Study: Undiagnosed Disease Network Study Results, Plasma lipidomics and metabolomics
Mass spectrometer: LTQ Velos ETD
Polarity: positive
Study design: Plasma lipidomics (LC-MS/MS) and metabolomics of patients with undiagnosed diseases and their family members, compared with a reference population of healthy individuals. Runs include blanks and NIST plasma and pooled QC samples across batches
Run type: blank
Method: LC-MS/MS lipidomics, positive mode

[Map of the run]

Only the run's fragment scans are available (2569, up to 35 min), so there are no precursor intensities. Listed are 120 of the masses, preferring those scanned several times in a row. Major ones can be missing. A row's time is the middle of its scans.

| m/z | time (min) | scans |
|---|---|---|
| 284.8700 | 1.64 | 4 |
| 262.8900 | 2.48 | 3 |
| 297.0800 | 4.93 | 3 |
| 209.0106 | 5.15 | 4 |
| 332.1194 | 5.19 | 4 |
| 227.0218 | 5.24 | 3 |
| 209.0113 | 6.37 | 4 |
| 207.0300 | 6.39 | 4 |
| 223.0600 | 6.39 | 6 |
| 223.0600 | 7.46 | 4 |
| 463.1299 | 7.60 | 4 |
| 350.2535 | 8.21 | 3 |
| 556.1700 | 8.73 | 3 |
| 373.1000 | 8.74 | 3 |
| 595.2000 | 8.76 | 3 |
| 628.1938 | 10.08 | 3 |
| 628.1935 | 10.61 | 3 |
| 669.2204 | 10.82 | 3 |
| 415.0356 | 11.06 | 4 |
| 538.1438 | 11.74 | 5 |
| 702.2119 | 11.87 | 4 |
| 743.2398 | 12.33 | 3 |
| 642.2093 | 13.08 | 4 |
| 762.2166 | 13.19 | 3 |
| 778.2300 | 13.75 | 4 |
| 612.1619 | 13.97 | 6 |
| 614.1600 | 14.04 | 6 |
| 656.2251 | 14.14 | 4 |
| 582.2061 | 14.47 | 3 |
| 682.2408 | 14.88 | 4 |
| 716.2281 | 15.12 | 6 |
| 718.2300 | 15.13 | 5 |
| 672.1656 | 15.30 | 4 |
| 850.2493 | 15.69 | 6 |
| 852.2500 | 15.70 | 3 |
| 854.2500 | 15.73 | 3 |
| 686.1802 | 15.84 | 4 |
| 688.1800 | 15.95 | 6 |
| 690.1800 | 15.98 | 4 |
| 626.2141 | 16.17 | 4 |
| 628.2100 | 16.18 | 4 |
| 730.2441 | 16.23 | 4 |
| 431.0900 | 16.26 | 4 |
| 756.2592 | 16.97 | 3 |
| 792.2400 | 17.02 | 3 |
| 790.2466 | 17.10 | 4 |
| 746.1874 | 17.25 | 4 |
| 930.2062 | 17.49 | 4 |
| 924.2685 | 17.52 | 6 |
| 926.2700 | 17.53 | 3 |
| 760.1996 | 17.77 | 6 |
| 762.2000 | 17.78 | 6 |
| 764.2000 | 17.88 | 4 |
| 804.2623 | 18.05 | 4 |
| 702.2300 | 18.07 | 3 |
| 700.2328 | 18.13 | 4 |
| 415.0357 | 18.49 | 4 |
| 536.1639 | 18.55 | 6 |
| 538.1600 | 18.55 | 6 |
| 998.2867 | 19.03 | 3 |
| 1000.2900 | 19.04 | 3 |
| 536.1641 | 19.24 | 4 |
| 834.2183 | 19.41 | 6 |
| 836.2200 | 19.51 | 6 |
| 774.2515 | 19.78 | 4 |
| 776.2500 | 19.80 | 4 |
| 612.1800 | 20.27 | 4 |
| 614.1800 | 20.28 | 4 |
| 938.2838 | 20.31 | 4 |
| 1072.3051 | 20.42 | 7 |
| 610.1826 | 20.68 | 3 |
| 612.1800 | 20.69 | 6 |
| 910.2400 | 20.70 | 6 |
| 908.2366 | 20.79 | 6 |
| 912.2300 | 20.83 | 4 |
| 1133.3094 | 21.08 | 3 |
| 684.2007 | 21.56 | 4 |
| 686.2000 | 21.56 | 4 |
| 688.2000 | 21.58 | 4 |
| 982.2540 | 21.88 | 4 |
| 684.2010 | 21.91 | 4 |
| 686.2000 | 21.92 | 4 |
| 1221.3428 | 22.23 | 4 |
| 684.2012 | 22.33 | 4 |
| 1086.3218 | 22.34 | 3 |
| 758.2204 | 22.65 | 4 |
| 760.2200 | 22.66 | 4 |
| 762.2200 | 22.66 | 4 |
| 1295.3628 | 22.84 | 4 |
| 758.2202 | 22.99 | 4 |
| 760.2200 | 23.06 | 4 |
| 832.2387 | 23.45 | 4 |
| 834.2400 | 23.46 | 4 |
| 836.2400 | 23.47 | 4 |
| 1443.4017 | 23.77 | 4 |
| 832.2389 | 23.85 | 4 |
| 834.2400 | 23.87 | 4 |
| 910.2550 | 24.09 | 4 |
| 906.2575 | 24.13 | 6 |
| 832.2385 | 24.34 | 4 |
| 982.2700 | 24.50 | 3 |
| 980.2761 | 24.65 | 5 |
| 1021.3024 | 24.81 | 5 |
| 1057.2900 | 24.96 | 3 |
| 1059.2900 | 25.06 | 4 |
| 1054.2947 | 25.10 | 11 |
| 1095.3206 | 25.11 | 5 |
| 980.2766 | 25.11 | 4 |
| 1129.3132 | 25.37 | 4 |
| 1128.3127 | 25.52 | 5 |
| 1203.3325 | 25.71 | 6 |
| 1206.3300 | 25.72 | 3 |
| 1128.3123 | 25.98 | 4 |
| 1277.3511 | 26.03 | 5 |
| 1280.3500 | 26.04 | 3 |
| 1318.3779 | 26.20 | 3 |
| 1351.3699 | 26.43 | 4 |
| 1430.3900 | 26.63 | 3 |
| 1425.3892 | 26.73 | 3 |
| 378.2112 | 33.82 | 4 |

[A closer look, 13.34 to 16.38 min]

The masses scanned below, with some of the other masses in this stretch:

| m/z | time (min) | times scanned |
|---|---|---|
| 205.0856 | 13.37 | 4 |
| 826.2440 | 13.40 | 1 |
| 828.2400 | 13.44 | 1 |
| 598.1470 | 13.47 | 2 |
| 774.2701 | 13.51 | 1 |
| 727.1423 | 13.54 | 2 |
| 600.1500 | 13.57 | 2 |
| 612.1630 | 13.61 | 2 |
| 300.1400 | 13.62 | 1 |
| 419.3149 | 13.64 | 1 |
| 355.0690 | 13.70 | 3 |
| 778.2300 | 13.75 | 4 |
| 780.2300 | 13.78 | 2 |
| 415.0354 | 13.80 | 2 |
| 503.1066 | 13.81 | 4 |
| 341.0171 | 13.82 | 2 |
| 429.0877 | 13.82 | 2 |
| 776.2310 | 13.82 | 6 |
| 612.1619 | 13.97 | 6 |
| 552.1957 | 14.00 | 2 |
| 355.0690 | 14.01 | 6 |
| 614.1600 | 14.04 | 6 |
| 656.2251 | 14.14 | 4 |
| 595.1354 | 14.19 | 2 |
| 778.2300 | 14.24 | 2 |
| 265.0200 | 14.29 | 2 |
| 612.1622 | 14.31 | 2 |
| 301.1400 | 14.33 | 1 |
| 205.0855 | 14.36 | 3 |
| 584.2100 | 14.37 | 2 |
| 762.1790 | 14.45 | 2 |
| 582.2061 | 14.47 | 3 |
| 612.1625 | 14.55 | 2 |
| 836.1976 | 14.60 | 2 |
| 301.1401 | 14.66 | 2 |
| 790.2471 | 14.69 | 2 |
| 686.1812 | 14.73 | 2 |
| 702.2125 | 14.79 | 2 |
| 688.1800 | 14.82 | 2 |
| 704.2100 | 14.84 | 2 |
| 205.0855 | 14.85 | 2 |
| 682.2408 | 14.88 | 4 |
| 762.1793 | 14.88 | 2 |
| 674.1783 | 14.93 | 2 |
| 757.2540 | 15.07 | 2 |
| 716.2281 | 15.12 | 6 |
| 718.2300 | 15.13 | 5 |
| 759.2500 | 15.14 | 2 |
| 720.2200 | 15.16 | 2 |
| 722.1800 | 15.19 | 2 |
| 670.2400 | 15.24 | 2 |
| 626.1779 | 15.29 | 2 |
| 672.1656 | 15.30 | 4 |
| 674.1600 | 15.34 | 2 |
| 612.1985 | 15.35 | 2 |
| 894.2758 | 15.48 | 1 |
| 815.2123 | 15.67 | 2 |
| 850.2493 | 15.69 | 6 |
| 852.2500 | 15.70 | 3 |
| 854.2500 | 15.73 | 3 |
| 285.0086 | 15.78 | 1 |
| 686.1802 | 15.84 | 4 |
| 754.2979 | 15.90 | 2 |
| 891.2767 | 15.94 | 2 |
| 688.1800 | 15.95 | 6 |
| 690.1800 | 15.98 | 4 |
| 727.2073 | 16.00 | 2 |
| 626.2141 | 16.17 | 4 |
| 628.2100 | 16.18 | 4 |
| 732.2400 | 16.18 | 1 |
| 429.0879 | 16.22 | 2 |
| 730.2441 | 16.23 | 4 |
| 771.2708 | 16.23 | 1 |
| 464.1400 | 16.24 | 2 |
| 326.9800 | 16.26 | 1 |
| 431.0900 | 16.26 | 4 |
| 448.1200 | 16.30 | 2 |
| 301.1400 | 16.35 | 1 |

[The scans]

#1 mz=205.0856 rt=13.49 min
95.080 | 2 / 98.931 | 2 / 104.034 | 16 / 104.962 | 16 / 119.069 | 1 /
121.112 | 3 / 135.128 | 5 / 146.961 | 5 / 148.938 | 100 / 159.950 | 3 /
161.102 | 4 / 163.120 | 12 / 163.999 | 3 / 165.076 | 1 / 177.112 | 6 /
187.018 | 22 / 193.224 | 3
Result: Tentative composition C12H13O3+. This scan alone may not settle the call. Much of the strong signal is not assigned to this ion.

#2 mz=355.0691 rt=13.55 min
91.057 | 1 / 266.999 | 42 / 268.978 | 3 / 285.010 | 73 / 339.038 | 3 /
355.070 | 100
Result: Reads as siloxane background ion. (p = 0.95)

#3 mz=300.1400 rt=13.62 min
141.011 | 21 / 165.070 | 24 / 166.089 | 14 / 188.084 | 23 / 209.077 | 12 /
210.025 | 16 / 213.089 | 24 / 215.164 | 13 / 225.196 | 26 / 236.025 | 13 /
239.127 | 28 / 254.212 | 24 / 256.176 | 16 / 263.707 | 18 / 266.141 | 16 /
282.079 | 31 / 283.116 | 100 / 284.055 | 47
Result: Tentative composition C10H18N7O4+.

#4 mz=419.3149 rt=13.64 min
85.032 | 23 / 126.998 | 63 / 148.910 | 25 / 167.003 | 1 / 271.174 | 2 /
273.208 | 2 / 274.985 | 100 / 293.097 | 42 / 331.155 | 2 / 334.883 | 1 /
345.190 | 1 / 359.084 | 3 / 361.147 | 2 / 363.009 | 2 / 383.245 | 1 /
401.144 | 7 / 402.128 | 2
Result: Composition C26H43O4+; not identified further. This scan alone may not settle the call. Much of the strong signal is not assigned to this ion.

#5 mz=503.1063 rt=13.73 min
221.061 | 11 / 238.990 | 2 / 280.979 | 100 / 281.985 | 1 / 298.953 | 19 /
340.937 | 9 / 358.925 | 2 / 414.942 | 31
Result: Reads as inorganic or metal-containing ion. (p = 0.80)

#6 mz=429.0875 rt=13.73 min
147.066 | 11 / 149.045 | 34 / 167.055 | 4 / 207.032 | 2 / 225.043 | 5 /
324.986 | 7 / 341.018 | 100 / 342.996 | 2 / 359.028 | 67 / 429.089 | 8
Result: Reads as siloxane background ion. (p = 0.95)

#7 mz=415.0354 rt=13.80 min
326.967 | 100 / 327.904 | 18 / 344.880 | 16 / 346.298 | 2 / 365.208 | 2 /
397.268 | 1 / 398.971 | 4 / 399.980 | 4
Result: Reads as inorganic or metal-containing ion. This scan alone may not settle the call. (p = 0.78)

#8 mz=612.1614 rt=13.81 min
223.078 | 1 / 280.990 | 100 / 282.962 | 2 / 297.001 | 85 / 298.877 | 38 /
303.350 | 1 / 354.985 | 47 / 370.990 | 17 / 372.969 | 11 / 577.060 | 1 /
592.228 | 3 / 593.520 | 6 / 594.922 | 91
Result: Reads as siloxane background ion. This scan alone may not settle the call. (p = 0.93)

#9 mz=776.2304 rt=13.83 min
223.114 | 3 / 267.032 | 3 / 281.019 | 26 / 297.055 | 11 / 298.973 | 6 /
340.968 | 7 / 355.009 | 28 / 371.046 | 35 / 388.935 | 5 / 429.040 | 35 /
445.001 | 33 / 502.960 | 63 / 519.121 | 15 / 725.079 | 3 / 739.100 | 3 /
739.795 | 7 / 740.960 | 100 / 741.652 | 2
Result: Reads as siloxane background ion. This scan alone may not settle the call. (p = 0.93)

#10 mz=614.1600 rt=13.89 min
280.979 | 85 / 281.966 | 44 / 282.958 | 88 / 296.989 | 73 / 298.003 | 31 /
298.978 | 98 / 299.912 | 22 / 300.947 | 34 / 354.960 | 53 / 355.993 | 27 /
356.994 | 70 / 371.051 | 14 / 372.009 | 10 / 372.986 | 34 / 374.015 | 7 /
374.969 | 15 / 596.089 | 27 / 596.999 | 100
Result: Reads as siloxane background ion. This scan alone may not settle the call. (p = 0.93)

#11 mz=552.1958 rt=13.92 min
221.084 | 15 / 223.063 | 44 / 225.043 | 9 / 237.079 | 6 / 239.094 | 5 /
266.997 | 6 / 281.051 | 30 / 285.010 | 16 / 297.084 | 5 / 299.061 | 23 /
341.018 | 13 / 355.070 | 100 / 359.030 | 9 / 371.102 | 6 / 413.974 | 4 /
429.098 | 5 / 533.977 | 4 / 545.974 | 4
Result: No confident formula. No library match. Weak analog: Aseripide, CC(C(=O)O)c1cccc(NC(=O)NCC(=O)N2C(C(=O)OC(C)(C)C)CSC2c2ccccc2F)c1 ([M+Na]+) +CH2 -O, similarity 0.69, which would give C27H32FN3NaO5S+.

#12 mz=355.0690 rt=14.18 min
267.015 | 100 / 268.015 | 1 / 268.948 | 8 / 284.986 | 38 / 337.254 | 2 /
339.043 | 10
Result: Reads as siloxane background ion. This scan alone may not settle the call. (p = 0.93)

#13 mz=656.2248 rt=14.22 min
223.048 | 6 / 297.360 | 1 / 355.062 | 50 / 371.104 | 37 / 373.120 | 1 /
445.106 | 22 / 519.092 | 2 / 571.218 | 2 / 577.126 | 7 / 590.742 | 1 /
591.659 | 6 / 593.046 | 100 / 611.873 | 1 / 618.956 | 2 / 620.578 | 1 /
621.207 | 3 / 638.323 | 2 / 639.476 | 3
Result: Reads as siloxane background ion. This scan alone may not settle the call. (p = 0.93)

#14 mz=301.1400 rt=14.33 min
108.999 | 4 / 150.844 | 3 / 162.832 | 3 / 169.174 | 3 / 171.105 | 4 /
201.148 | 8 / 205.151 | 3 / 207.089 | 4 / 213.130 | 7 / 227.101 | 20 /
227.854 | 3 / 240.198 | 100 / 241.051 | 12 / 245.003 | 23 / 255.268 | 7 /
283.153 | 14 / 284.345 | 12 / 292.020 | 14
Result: Tentative composition C16H22NaO4+. This scan alone may not settle the call.

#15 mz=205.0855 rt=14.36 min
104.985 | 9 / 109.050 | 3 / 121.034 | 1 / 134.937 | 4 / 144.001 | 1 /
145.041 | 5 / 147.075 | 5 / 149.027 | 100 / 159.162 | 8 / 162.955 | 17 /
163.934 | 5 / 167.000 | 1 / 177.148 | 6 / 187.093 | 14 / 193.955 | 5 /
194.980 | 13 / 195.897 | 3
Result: Tentative composition C12H13O3+. This scan alone may not settle the call. Much of the strong signal is not assigned to this ion.

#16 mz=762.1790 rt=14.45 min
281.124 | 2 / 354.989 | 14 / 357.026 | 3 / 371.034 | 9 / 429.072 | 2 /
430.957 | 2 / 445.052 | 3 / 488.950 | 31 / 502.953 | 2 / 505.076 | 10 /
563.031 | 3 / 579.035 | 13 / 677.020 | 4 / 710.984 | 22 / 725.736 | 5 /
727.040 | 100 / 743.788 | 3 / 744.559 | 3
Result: Reads as siloxane background ion. This scan alone may not settle the call. (p = 0.93)

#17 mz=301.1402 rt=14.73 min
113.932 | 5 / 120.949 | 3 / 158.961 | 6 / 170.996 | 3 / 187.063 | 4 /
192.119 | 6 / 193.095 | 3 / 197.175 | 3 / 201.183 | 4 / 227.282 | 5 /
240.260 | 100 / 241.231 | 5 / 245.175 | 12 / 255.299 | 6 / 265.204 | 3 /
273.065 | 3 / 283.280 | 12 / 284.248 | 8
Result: Composition C16H22NaO4+; not identified further. Another ion of the same compound would help confirm this.

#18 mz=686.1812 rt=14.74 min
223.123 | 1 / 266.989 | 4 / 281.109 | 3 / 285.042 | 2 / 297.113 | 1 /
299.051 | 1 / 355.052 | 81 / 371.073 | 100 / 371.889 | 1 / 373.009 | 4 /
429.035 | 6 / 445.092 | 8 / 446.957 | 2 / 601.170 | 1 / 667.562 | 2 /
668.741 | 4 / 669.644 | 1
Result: Reads as siloxane background ion. This scan alone may not settle the call. (p = 0.93)

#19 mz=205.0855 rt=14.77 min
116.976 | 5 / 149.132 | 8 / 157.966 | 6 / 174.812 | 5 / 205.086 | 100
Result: Tentative composition C12H13O3+. This scan alone may not settle the call.

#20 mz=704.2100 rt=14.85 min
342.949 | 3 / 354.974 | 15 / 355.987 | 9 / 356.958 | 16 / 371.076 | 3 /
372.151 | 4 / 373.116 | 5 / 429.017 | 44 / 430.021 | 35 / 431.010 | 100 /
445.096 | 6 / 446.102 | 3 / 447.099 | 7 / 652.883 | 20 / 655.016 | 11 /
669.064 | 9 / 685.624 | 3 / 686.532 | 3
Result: Reads as siloxane background ion. This scan alone may not settle the call. (p = 0.93)

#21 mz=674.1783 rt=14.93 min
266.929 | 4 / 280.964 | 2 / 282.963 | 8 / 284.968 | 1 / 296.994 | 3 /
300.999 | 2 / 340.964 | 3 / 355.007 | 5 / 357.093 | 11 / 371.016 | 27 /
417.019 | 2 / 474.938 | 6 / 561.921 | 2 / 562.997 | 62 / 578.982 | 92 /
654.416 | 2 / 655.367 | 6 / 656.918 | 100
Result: Reads as siloxane background ion. This scan alone may not settle the call. (p = 0.93)

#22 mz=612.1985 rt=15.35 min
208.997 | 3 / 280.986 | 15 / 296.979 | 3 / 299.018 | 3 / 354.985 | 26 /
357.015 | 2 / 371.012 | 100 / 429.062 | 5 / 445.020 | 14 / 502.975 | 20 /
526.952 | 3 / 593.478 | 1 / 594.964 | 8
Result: Reads as siloxane background ion. This scan alone may not settle the call. (p = 0.93)

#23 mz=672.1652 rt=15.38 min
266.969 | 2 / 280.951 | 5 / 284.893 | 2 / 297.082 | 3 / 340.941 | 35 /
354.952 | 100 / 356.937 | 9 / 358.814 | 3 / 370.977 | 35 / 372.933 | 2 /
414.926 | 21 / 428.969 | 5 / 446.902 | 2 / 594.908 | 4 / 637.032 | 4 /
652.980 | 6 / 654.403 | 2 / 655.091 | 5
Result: Reads as siloxane background ion. This scan alone may not settle the call. (p = 0.93)

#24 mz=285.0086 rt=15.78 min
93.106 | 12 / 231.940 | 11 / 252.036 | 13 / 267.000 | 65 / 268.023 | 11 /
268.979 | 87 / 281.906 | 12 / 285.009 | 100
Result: Reads as siloxane background ion. (p = 0.95)

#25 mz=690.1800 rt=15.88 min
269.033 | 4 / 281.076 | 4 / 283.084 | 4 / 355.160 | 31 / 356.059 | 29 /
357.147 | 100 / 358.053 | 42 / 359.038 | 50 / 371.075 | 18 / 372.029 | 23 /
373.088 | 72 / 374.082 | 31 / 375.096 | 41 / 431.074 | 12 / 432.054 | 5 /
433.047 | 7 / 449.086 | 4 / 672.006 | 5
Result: Tentative formulas, best first: C35H32NO14+, score 0.13. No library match.

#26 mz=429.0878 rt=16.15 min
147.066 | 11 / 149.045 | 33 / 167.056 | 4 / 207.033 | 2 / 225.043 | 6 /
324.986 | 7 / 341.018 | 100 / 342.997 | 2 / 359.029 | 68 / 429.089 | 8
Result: Reads as siloxane background ion. (p = 0.95)

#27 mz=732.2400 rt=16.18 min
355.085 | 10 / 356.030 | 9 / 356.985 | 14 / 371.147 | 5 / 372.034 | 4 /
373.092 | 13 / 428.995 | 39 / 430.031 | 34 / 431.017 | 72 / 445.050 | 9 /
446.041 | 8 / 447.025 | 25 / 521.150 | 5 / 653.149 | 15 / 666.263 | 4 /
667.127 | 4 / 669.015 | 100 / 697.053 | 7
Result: Reads as siloxane background ion. This scan alone may not settle the call. (p = 0.93)

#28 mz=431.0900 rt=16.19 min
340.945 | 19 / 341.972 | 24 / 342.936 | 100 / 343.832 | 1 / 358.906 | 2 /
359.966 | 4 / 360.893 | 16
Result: Reads as inorganic or metal-containing ion. (p = 0.80)

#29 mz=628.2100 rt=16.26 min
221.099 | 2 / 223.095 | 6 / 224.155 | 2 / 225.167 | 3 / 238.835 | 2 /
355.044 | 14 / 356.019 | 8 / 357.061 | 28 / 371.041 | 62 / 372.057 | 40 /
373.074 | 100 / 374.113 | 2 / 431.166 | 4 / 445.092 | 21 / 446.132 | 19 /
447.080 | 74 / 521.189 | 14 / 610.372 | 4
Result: Reads as siloxane background ion. This scan alone may not settle the call. (p = 0.93)

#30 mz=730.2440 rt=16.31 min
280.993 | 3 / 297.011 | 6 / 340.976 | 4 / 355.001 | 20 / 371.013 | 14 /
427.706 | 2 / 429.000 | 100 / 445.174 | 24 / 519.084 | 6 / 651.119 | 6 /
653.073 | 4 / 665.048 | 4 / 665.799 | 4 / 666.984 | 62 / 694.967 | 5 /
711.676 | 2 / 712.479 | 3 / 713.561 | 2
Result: Reads as siloxane background ion. This scan alone may not settle the call. (p = 0.93)

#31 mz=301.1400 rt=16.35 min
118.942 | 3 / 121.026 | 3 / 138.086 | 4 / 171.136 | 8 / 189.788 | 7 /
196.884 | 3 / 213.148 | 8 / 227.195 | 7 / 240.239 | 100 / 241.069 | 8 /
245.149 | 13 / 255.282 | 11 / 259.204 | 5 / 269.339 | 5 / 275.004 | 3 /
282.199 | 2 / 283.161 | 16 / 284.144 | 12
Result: Composition C16H22NaO4+; not identified further. Another ion of the same compound would help confirm this.

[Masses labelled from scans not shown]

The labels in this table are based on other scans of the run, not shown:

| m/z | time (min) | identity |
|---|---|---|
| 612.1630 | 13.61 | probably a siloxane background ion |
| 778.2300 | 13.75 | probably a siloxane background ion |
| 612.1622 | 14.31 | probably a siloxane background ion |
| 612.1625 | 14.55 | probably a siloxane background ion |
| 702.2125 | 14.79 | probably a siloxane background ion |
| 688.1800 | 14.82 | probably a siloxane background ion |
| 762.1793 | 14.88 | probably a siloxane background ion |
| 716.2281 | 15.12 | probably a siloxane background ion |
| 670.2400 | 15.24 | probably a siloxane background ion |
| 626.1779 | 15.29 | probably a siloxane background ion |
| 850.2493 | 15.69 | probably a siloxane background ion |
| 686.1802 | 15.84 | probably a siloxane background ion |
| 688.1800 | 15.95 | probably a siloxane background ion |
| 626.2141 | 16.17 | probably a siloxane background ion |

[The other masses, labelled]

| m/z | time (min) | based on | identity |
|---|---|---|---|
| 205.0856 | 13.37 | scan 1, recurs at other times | tentatively C12H13O3+ (the spectrum may be mixed) (perhaps background, or a peak's tail) |
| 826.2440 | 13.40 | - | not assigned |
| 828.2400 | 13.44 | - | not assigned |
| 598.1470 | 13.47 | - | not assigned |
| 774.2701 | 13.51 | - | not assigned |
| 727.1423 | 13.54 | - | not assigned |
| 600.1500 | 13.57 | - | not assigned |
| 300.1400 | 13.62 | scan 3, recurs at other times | tentatively C10H18N7O4+ (perhaps background, or a peak's tail) |
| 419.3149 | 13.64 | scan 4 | probably C26H43O4+ (the spectrum may be mixed) |
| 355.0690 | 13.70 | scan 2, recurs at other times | probably a siloxane background ion (perhaps background, or a peak's tail) |
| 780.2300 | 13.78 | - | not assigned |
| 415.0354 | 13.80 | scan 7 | probably an inorganic or metal-containing ion |
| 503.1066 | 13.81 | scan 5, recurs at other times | probably an inorganic or metal-containing ion (perhaps background, or a peak's tail) |
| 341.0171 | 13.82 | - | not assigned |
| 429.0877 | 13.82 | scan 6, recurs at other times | probably a siloxane background ion (perhaps background, or a peak's tail) |
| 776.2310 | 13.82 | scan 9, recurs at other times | probably a siloxane background ion (perhaps background, or a peak's tail) |
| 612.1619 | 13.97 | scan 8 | probably a siloxane background ion |
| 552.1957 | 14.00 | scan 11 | not assigned |
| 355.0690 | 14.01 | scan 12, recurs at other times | probably a siloxane background ion (perhaps background, or a peak's tail) |
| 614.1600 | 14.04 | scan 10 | probably a siloxane background ion |
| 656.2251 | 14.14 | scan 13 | probably a siloxane background ion |
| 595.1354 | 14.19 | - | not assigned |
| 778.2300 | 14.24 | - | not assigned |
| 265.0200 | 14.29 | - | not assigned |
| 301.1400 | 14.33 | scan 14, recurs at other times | tentatively C16H22NaO4+ (perhaps background, or a peak's tail) |
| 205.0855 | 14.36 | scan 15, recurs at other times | tentatively C12H13O3+ (the spectrum may be mixed) (perhaps background, or a peak's tail) |
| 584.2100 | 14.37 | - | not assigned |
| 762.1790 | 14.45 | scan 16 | probably a siloxane background ion |
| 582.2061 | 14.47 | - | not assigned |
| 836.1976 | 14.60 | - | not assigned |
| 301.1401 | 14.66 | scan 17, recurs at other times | probably C16H22NaO4+ (perhaps background, or a peak's tail) |
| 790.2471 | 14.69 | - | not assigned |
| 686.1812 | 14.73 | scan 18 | probably a siloxane background ion |
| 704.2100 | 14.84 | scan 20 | probably a siloxane background ion |
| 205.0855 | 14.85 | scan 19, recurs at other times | tentatively C12H13O3+ (perhaps background, or a peak's tail) |
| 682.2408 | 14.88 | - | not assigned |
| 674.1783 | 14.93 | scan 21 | probably a siloxane background ion |
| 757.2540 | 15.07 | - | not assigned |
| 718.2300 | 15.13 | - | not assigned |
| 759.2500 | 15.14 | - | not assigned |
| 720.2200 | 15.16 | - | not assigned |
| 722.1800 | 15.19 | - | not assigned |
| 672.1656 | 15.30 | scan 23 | probably a siloxane background ion |
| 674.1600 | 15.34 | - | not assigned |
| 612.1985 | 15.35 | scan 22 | probably a siloxane background ion |
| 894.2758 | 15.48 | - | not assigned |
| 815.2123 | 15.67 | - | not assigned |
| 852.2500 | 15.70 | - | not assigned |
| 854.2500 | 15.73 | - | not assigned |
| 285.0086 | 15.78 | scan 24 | probably a siloxane background ion |
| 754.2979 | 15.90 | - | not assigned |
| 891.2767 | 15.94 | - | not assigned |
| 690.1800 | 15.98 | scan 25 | not assigned |
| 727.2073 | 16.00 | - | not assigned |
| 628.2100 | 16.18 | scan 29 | probably a siloxane background ion |
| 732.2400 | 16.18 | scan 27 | probably a siloxane background ion |
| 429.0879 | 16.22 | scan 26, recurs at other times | probably a siloxane background ion (perhaps background, or a peak's tail) |
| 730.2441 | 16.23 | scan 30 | probably a siloxane background ion |
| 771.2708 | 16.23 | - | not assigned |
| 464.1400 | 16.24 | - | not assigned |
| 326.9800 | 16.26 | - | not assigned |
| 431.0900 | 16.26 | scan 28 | probably an inorganic or metal-containing ion |
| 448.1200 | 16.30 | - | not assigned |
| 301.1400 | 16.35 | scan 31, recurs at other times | probably C16H22NaO4+ (perhaps background, or a peak's tail) |